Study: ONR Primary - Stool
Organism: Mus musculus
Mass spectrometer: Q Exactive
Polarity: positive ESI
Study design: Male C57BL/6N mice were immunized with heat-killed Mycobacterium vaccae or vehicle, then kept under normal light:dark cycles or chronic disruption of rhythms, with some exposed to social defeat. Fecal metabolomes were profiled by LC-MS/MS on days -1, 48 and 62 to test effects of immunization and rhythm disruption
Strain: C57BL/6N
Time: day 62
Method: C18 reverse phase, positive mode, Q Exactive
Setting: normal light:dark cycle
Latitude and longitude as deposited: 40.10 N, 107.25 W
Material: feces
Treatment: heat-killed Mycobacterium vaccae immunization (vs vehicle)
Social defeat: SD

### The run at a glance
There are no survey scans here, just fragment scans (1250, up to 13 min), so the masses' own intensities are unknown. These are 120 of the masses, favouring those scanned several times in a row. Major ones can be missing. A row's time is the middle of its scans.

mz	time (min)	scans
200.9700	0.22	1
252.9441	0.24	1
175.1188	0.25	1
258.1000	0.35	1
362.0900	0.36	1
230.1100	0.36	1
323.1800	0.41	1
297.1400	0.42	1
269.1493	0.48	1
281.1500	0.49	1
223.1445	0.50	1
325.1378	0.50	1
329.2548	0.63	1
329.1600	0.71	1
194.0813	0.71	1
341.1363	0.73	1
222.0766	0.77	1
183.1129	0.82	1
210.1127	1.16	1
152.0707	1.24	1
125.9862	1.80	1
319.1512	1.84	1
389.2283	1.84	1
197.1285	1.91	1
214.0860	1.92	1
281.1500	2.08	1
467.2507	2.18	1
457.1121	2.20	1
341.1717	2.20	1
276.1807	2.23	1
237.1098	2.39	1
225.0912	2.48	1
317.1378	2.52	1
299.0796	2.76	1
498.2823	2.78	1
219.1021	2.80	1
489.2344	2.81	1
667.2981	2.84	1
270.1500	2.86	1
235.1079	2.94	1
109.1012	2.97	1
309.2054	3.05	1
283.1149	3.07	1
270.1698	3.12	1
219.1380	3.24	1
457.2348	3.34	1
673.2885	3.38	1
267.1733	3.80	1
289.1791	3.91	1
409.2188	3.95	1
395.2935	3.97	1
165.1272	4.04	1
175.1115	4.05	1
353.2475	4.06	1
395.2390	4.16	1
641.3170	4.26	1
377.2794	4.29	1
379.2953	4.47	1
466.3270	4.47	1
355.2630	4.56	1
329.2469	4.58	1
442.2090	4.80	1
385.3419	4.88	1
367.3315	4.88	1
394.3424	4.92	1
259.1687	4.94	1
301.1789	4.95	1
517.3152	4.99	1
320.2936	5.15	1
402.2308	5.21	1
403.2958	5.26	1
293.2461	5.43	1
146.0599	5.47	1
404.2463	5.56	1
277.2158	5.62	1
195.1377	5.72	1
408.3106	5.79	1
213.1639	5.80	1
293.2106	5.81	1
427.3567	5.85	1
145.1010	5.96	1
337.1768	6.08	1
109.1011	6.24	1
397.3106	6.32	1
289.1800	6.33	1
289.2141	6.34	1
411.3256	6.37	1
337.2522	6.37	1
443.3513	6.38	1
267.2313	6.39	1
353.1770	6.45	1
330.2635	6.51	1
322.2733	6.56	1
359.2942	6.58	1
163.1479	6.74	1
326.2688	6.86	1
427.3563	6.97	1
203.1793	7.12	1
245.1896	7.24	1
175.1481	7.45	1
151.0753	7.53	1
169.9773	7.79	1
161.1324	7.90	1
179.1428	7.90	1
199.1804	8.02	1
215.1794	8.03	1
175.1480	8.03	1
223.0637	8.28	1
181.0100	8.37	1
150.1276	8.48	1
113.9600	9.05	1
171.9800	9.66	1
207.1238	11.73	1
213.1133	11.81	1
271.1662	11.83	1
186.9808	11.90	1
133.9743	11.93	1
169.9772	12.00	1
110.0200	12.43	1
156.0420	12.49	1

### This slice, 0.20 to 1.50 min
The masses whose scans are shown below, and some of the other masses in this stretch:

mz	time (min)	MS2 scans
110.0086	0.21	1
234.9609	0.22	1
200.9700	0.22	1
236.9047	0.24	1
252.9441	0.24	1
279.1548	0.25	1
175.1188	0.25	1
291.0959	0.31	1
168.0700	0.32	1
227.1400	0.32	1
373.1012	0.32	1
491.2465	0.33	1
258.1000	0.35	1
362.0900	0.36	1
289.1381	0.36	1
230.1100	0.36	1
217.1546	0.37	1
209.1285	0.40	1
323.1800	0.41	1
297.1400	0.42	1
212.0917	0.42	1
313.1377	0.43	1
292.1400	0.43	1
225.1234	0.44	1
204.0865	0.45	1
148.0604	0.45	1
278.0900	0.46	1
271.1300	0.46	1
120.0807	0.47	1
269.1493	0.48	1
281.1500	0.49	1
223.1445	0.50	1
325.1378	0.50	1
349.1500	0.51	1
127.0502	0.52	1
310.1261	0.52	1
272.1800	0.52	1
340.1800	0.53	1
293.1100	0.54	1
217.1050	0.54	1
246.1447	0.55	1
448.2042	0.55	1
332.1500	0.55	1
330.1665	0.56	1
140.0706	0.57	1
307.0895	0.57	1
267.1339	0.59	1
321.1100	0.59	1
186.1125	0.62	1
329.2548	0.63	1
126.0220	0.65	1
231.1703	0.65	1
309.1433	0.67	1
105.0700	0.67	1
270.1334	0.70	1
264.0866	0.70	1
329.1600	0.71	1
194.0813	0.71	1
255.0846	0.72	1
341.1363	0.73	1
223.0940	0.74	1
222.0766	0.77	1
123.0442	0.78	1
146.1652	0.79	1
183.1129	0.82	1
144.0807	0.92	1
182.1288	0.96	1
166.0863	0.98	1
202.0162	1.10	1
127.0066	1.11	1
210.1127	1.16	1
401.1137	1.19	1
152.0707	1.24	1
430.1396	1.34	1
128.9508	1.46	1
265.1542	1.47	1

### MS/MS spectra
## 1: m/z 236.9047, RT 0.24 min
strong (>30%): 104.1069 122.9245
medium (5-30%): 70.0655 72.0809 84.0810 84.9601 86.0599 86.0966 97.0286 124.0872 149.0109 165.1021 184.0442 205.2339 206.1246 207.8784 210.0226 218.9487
No annotation.

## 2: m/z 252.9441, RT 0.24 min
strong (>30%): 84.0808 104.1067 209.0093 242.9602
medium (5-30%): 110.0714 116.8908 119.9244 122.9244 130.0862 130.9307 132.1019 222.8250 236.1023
No confident match or formula.

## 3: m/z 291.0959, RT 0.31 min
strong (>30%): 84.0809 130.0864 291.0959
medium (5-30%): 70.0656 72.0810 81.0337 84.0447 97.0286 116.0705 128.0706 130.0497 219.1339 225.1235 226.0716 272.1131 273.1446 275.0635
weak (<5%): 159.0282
Fragments with one fitting formula: 130.0864 C6H12NO2+, 130.0497 C5H8NO3+, 128.0706 C6H10NO2+, 116.0705 C5H10NO2+, 97.0286 C5H5O2+, 84.0809 C5H10N+, 84.0447 C4H6NO+, 81.0337 C5H5O+, 72.0810 C4H10N+, 70.0656 C4H8N+. Often a marker: 84.0809 (lysine or pipecolate immonium), 70.0656 (proline immonium); isomers are possible.

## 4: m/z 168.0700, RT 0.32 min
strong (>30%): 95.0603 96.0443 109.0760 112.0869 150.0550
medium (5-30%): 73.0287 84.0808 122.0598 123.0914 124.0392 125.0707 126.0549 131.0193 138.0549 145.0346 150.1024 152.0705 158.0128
Fragments with one fitting formula: 123.0914 C7H11N2+, 109.0760 C6H9N2+, 95.0603 C5H7N2+.

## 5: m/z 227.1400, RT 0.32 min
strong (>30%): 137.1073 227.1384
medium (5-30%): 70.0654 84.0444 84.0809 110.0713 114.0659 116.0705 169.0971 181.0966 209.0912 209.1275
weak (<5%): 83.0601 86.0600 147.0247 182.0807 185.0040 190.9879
C11H19N2O3+; most likely C11H18N2O3 as [M+H]+. No structure assigned. Confidence 0.76. Class: Carboxylic acids and derivatives.
Assigned peaks: 70.0654 C4H8N+; 83.0601 C4H7N2+; 84.0444 C4H6NO+; 84.0809 C5H10N+; 86.0600 C4H8NO+; 116.0705 C5H10NO2+; 137.1073 C8H13N2+ (C3H6O3 lost); 169.0971 C8H13N2O2+ (C3H6O lost); 181.0966 C9H13N2O2+ (C2H6O lost); 182.0807 C9H12NO3+ (C2H7N lost); 227.1384 precursor

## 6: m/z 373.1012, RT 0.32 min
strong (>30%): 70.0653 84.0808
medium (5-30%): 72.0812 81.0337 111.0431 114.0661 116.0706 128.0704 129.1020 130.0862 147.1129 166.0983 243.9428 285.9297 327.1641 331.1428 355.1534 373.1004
Fragments with one fitting formula: 147.1129 C6H15N2O2+, 130.0862 C6H12NO2+, 128.0704 C6H10NO2+, 116.0706 C5H10NO2+, 114.0661 C4H8N3O+, 84.0808 C5H10N+, 81.0337 C5H5O+, 72.0812 C4H10N+, 70.0653 C4H8N+. Often a marker: 84.0808 (lysine or pipecolate immonium), 70.0653 (proline immonium); isomers are possible.

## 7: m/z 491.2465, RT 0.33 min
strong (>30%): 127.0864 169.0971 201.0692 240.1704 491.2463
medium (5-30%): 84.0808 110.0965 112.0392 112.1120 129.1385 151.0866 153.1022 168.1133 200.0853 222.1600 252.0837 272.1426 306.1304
Fragments with one fitting formula: 169.0971 C8H13N2O2+, 153.1022 C8H13N2O+, 151.0866 C8H11N2O+, 129.1385 C7H17N2+, 112.1120 C7H14N+, 112.0392 C5H6NO2+, 110.0965 C7H12N+, 84.0808 C5H10N+. Often a marker: 84.0808 (lysine or pipecolate immonium); isomers are possible. Formula candidates: C28H35N4O2S+ 0.10.

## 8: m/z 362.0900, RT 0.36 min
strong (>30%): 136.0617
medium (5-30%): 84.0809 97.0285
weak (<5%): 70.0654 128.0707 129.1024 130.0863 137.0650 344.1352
Fragments with one fitting formula: 136.0617 C5H6N5+, 97.0285 C5H5O2+, 84.0809 C5H10N+. Often a marker: 136.0617 (protonated adenine); isomers are possible.

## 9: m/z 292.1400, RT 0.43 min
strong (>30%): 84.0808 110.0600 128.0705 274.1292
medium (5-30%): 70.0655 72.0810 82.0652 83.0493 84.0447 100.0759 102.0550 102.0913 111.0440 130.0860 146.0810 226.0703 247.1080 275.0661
Mass differences fit H2O to 274.1292. Formula candidates: C12H22NO7+ 0.73; C13H26NO2S2+ 0.12. If right, neutral C12H21NO7, [M+H]+. Under C12H22NO7+: fragments: 274.1292 C12H20NO6+, 226.0703 C10H12NO5+, 146.0810 C6H12NO3+, 130.0860 C6H12NO2+, 128.0705 C6H10NO2+, 111.0440 C6H7O2+, 110.0600 C6H8NO+, 102.0913 C5H12NO+, 102.0550 C4H8NO2+, 100.0759 C5H10NO+, 84.0808 C5H10N+, 84.0447 C4H6NO+, 83.0493 C5H7O+, 82.0652 C5H8N+, 72.0810 C4H10N+, 70.0655 C4H8N+.

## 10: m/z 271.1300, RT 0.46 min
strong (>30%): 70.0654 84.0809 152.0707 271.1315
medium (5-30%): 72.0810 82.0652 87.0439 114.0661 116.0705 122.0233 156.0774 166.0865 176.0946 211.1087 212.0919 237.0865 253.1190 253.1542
Mass differences fit H2O to 253.1190, C2H4O2 to 211.1087. Fragments with one fitting formula: 152.0707 C8H10NO2+, 116.0705 C5H10NO2+, 114.0661 C4H8N3O+, 87.0439 C4H7O2+, 84.0809 C5H10N+, 82.0652 C5H8N+, 72.0810 C4H10N+, 70.0654 C4H8N+. Often a marker: 84.0809 (lysine or pipecolate immonium), 70.0654 (proline immonium); isomers are possible.

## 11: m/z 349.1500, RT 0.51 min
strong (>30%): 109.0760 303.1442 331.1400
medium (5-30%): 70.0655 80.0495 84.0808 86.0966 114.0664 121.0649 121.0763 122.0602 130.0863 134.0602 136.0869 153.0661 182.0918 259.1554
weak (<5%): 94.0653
Best ion formula, uncertain: C16H21N4O5+. Confidence 0.54.
Assigned peaks: 70.0655 C4H8N+; 80.0495 C5H6N+; 84.0808 C5H10N+; 86.0966 C5H12N+; 94.0653 C6H8N+; 109.0760 C6H9N2+; 114.0664 C4H8N3O+; 121.0649 C8H9O+; 121.0763 C7H9N2+; 122.0602 C7H8NO+; 130.0863 C6H12NO2+; 134.0602 C8H8NO+; 136.0869 C7H10N3+; 153.0661 C7H9N2O2+; 182.0918 C8H12N3O2+; 259.1554 C14H19N4O+ (C2H2O4 lost); 303.1442 C15H19N4O3+ (CH2O2 lost); 331.1400 C16H19N4O4+ (H2O lost)

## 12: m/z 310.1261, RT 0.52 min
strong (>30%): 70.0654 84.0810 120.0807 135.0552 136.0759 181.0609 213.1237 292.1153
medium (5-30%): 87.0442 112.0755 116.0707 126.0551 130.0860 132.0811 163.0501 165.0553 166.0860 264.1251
Mass differences fit H2O to 292.1153. Fragments with one fitting formula: 136.0759 C8H10NO+, 132.0811 C9H10N+, 126.0551 C6H8NO2+, 120.0807 C8H10N+, 116.0707 C5H10NO2+, 87.0442 C4H7O2+, 84.0810 C5H10N+, 70.0654 C4H8N+. Often a marker: 136.0759 (tyrosine immonium), 120.0807 (phenylalanine immonium), 84.0810 (lysine or pipecolate immonium); isomers are possible.

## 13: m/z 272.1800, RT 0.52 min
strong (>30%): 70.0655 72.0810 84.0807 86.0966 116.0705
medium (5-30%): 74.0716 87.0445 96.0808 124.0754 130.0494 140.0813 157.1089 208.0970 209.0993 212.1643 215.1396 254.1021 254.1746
Fragments with one fitting formula: 140.0813 C6H10N3O+, 96.0808 C6H10N+, 86.0966 C5H12N+, 84.0807 C5H10N+, 74.0716 C2H8N3+, 72.0810 C4H10N+, 70.0655 C4H8N+. Often a marker: 86.0966 (leucine or isoleucine immonium), 84.0807 (lysine or pipecolate immonium), 70.0655 (proline immonium); isomers are possible.

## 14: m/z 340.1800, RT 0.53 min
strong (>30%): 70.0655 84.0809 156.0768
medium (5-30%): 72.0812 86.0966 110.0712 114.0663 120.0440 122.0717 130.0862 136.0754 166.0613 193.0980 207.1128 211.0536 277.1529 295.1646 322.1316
Fragments with one fitting formula: 156.0768 C6H10N3O2+, 130.0862 C6H12NO2+, 114.0663 C4H8N3O+, 110.0712 C5H8N3+, 86.0966 C5H12N+, 84.0809 C5H10N+, 72.0812 C4H10N+, 70.0655 C4H8N+. Often a marker: 110.0712 (histidine immonium), 84.0809 (lysine or pipecolate immonium), 70.0655 (proline immonium); isomers are possible. Formula candidates: C15H26N5O2S+ 0.13.

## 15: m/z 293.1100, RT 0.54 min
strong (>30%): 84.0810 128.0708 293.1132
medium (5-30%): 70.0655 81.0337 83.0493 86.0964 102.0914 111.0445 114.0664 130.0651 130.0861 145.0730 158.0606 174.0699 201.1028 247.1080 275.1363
Fragments with one fitting formula: 130.0861 C6H12NO2+, 130.0651 C9H8N+, 128.0708 C6H10NO2+, 114.0664 C4H8N3O+, 111.0445 C6H7O2+, 102.0914 C5H12NO+, 86.0964 C5H12N+, 84.0810 C5H10N+, 83.0493 C5H7O+, 81.0337 C5H5O+, 70.0655 C4H8N+. Often a marker: 130.0651 (indole methylene), 86.0964 (leucine or isoleucine immonium), 84.0810 (lysine or pipecolate immonium); isomers are possible.

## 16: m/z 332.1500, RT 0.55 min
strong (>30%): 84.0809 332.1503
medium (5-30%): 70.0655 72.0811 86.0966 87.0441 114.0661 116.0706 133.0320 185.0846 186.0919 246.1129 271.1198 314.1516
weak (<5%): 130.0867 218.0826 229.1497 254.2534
Mass differences fit C6H10O4 to 186.0919. Fragments with one fitting formula: 130.0867 C6H12NO2+, 116.0706 C5H10NO2+, 114.0661 C4H8N3O+, 87.0441 C4H7O2+, 86.0966 C5H12N+, 84.0809 C5H10N+, 72.0811 C4H10N+, 70.0655 C4H8N+. Often a marker: 86.0966 (leucine or isoleucine immonium), 84.0809 (lysine or pipecolate immonium), 70.0655 (proline immonium); isomers are possible.

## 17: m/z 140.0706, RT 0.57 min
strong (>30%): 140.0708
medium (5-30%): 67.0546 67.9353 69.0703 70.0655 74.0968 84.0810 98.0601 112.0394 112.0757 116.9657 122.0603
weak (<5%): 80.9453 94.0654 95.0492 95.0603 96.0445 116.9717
The ion is C7H10NO2+. Confidence 0.92.
Assigned peaks: 67.0546 C5H7+ (C2H3NO2 lost); 69.0703 C5H9+ (C2HNO2 lost); 70.0655 C4H8N+ (C3H2O2 lost); 84.0810 C5H10N+ (C2O2 lost); 94.0654 C6H8N+ (CH2O2 lost); 95.0492 C6H7O+ (CH3NO lost); 96.0445 C5H6NO+ (C2H4O lost); 98.0601 C5H8NO+ (C2H2O lost); 112.0394 C5H6NO2+ (C2H4 lost); 112.0757 C6H10NO+ (CO lost); 122.0603 C7H8NO+ (H2O lost); 140.0708 precursor

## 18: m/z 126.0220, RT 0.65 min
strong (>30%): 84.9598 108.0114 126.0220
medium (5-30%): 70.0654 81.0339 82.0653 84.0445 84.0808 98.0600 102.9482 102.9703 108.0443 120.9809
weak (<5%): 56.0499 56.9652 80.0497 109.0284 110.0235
The ion is C2H8NO3S+.

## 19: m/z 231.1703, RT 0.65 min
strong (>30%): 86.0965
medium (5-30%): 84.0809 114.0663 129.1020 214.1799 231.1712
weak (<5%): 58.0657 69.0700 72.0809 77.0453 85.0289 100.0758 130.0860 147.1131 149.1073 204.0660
[M+H]+ of C11H22N2O3; a weak lead is H-Ile-Val-OH, CCC(C)C(N)C(=O)NC(C(=O)O)C(C)C or something close to it. Confidence 0.54. Class: Carboxylic acids and derivatives.
Assigned peaks: 84.0809 C5H10N+; 86.0965 C5H12N+; 129.1020 C6H13N2O+; 147.1131 C6H15N2O2+ (C5H8O lost); 231.1712 precursor
Possible structures for C11H22N2O3 [M+H]+ (probability): H-Ile-Val-OH, CCC(C)C(N)C(=O)NC(C(=O)O)C(C)C (0.49); Leucylvaline, CC(C)CC(N)C(=O)NC(C(=O)O)C(C)C (0.06); none of these (0.45)

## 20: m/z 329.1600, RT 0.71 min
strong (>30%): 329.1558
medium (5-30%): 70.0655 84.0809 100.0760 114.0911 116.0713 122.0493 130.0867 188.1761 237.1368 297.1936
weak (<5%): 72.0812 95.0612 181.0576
Formula candidates: C17H21N4O3+ 0.54. If right, neutral C17H20N4O3, [M+H]+. Under C17H21N4O3+: peaks explained: 130.0867 C6H12NO2+, 116.0713 C5H10NO2+, 114.0911 C6H12NO+, 100.0760 C5H10NO+, 95.0612 C5H7N2+, 84.0809 C5H10N+, 72.0812 C4H10N+, 70.0655 C4H8N+.

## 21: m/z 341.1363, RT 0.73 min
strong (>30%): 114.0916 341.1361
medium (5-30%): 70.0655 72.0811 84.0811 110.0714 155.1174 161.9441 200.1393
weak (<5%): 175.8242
Fragments with one fitting formula: 114.0916 C6H12NO+, 110.0714 C5H8N3+, 84.0811 C5H10N+, 72.0811 C4H10N+, 70.0655 C4H8N+. Often a marker: 110.0714 (histidine immonium), 84.0811 (lysine or pipecolate immonium), 70.0655 (proline immonium); isomers are possible.

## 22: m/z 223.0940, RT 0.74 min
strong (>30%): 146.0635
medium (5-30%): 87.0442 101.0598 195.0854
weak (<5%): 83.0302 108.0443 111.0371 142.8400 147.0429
Fragments with one fitting formula: 101.0598 C5H9O2+, 87.0442 C4H7O2+.

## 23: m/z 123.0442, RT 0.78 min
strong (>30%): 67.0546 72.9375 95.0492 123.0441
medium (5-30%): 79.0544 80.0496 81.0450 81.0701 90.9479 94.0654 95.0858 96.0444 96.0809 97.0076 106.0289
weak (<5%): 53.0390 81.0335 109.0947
The ion is C7H7O2+.

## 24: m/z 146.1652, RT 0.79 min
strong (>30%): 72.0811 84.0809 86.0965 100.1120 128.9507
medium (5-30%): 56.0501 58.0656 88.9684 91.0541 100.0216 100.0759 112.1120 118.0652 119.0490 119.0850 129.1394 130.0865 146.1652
[M+H]+ of C7H19N3; best candidate, uncertain: spermidine, NCCCCNCCCN. Confidence 0.64. Class: Organonitrogen compounds.
Assigned peaks: 56.0501 C3H6N+; 58.0656 C3H8N+ (C4H12N2 lost); 72.0811 C4H10N+ (C3H10N2 lost); 86.0965 C5H12N+ (C2H8N2 lost); 100.1120 C6H14N+ (CH6N2 lost); 129.1394 C7H17N2+ (NH3 lost); 146.1652 precursor
Possible structures for C7H19N3 [M+H]+ (probability): spermidine, NCCCCNCCCN (0.64); none of these (0.36)

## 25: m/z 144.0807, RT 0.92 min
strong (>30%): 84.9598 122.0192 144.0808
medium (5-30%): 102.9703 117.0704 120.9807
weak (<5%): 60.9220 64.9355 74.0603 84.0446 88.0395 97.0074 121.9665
Best ion formula, uncertain: C10H10N+. The call may need more than this one scan.

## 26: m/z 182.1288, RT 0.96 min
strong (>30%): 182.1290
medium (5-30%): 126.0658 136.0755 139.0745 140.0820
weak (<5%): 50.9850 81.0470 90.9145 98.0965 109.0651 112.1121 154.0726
Best ion formula, uncertain: C9H16N3O+. Confidence 0.58.
Assigned peaks: 98.0965 C6H12N+ (C3H4N2O lost); 109.0651 C7H9O+ (C2H7N3 lost); 112.1121 C7H14N+ (C2H2N2O lost); 126.0658 C5H8N3O+ (C4H8 lost); 136.0755 C8H10NO+ (CH6N2 lost); 139.0745 C6H9N3O+•; 140.0820 C6H10N3O+ (C3H6 lost); 182.1290 precursor

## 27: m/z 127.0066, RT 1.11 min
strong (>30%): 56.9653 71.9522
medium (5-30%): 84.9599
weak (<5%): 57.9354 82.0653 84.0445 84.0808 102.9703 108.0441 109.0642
Reads as inorganic or metal-containing ion. Confidence 0.80.

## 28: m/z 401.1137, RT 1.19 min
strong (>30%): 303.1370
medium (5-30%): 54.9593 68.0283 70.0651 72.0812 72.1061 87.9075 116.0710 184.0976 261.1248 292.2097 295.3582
C13H26N2O8PS+; most likely C13H25N2O8PS as [M+H]+. No structure assigned. Confidence 0.71.
Assigned peaks: 70.0651 C4H8N+; 72.0812 C4H10N+; 116.0710 C5H10NO2+; 184.0976 C9H14NO3+; 261.1248 C12H22O4P+; 303.1370 C13H23N2O4S+ (H3PO4 lost)
Possible structures for C13H25N2O8PS [M+H]+ (probability): S-acetylphosphopantotheine, CC(=O)SCCNC(=O)CCNC(=O)C(O)C(C)(C)COP(=O)(O)O (0.49); none of these (0.51)

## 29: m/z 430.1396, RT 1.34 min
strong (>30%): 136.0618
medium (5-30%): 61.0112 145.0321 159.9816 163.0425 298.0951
C16H24N5O7S+; most likely C16H23N5O7S as [M+H]+. No structure assigned. Confidence 0.88. Class: 5'-deoxyribonucleosides.
Assigned peaks: 61.0112 C2H5S+; 136.0618 C5H6N5+; 145.0321 C6H9O2S+; 159.9816 C3H2N3O3S+; 163.0425 C6H11O3S+; 298.0951 C10H20NO7S+
Possible structures for C16H23N5O7S [M+H]+ (probability): CSCC1OC(n2cnc3c(NC4OC(CO)C(O)C4O)ncnc32)C(O)C1O (in silico) (0.20); none of these (0.80)

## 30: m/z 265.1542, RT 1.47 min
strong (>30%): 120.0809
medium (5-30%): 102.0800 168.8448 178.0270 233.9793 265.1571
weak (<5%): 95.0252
Best ion formula, uncertain: C14H21N2O3+. Confidence 0.69.
Assigned peaks: 120.0809 C8H10N+; 265.1571 precursor

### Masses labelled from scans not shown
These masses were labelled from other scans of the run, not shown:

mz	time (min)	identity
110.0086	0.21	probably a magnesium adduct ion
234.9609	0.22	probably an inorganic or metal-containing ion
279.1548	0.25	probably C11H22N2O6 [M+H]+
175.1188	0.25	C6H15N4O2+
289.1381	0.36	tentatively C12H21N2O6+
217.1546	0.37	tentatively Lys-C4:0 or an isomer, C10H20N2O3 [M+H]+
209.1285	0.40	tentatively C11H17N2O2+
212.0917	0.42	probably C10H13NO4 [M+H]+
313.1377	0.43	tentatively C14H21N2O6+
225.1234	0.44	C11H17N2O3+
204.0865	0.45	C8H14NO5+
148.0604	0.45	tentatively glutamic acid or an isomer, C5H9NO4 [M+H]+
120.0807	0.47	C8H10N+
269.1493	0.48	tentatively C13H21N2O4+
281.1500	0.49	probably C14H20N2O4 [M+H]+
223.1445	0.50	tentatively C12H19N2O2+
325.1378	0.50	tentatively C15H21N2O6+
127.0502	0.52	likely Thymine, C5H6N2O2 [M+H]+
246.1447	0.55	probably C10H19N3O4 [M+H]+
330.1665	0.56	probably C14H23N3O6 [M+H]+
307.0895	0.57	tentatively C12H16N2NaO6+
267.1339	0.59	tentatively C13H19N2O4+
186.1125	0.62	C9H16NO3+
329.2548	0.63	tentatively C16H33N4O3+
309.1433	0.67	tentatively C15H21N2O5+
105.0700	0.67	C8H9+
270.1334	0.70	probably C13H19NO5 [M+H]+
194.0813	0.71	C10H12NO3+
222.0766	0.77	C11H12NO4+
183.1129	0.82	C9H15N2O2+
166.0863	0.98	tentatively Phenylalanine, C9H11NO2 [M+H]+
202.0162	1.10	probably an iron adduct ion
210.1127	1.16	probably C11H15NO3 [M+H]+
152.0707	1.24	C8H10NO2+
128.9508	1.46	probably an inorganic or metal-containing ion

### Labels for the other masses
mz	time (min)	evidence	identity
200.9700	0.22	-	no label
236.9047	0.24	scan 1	no label
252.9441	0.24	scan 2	no label
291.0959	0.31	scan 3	no label
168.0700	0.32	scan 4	no label
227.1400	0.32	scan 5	probably C11H18N2O3 [M+H]+
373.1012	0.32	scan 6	no label
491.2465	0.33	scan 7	no label
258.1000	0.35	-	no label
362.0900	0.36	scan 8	no label
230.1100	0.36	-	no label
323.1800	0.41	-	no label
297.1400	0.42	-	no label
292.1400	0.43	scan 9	no label
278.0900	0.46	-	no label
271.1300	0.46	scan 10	no label
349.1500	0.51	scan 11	tentatively C16H21N4O5+
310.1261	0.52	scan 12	no label
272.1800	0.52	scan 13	no label
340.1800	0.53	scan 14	no label
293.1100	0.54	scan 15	no label
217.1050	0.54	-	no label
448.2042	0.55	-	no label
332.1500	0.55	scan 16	no label
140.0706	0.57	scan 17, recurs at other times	C7H10NO2+ (perhaps background, or a peak's tail)
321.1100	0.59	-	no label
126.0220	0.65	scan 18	probably C2H8NO3S+
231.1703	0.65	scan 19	tentatively H-Ile-Val-OH or an isomer, C11H22N2O3 [M+H]+
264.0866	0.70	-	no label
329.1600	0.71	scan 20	no label
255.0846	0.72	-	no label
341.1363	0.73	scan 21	no label
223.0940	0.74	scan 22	no label
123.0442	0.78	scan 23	probably C7H7O2+
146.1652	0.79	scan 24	tentatively spermidine, C7H19N3 [M+H]+
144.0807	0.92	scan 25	tentatively C10H10N+
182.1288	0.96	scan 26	tentatively C9H16N3O+
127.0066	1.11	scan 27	probably an inorganic or metal-containing ion
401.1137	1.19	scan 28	probably C13H25N2O8PS [M+H]+
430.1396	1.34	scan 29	probably C16H23N5O7S [M+H]+
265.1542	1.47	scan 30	tentatively C14H21N2O3+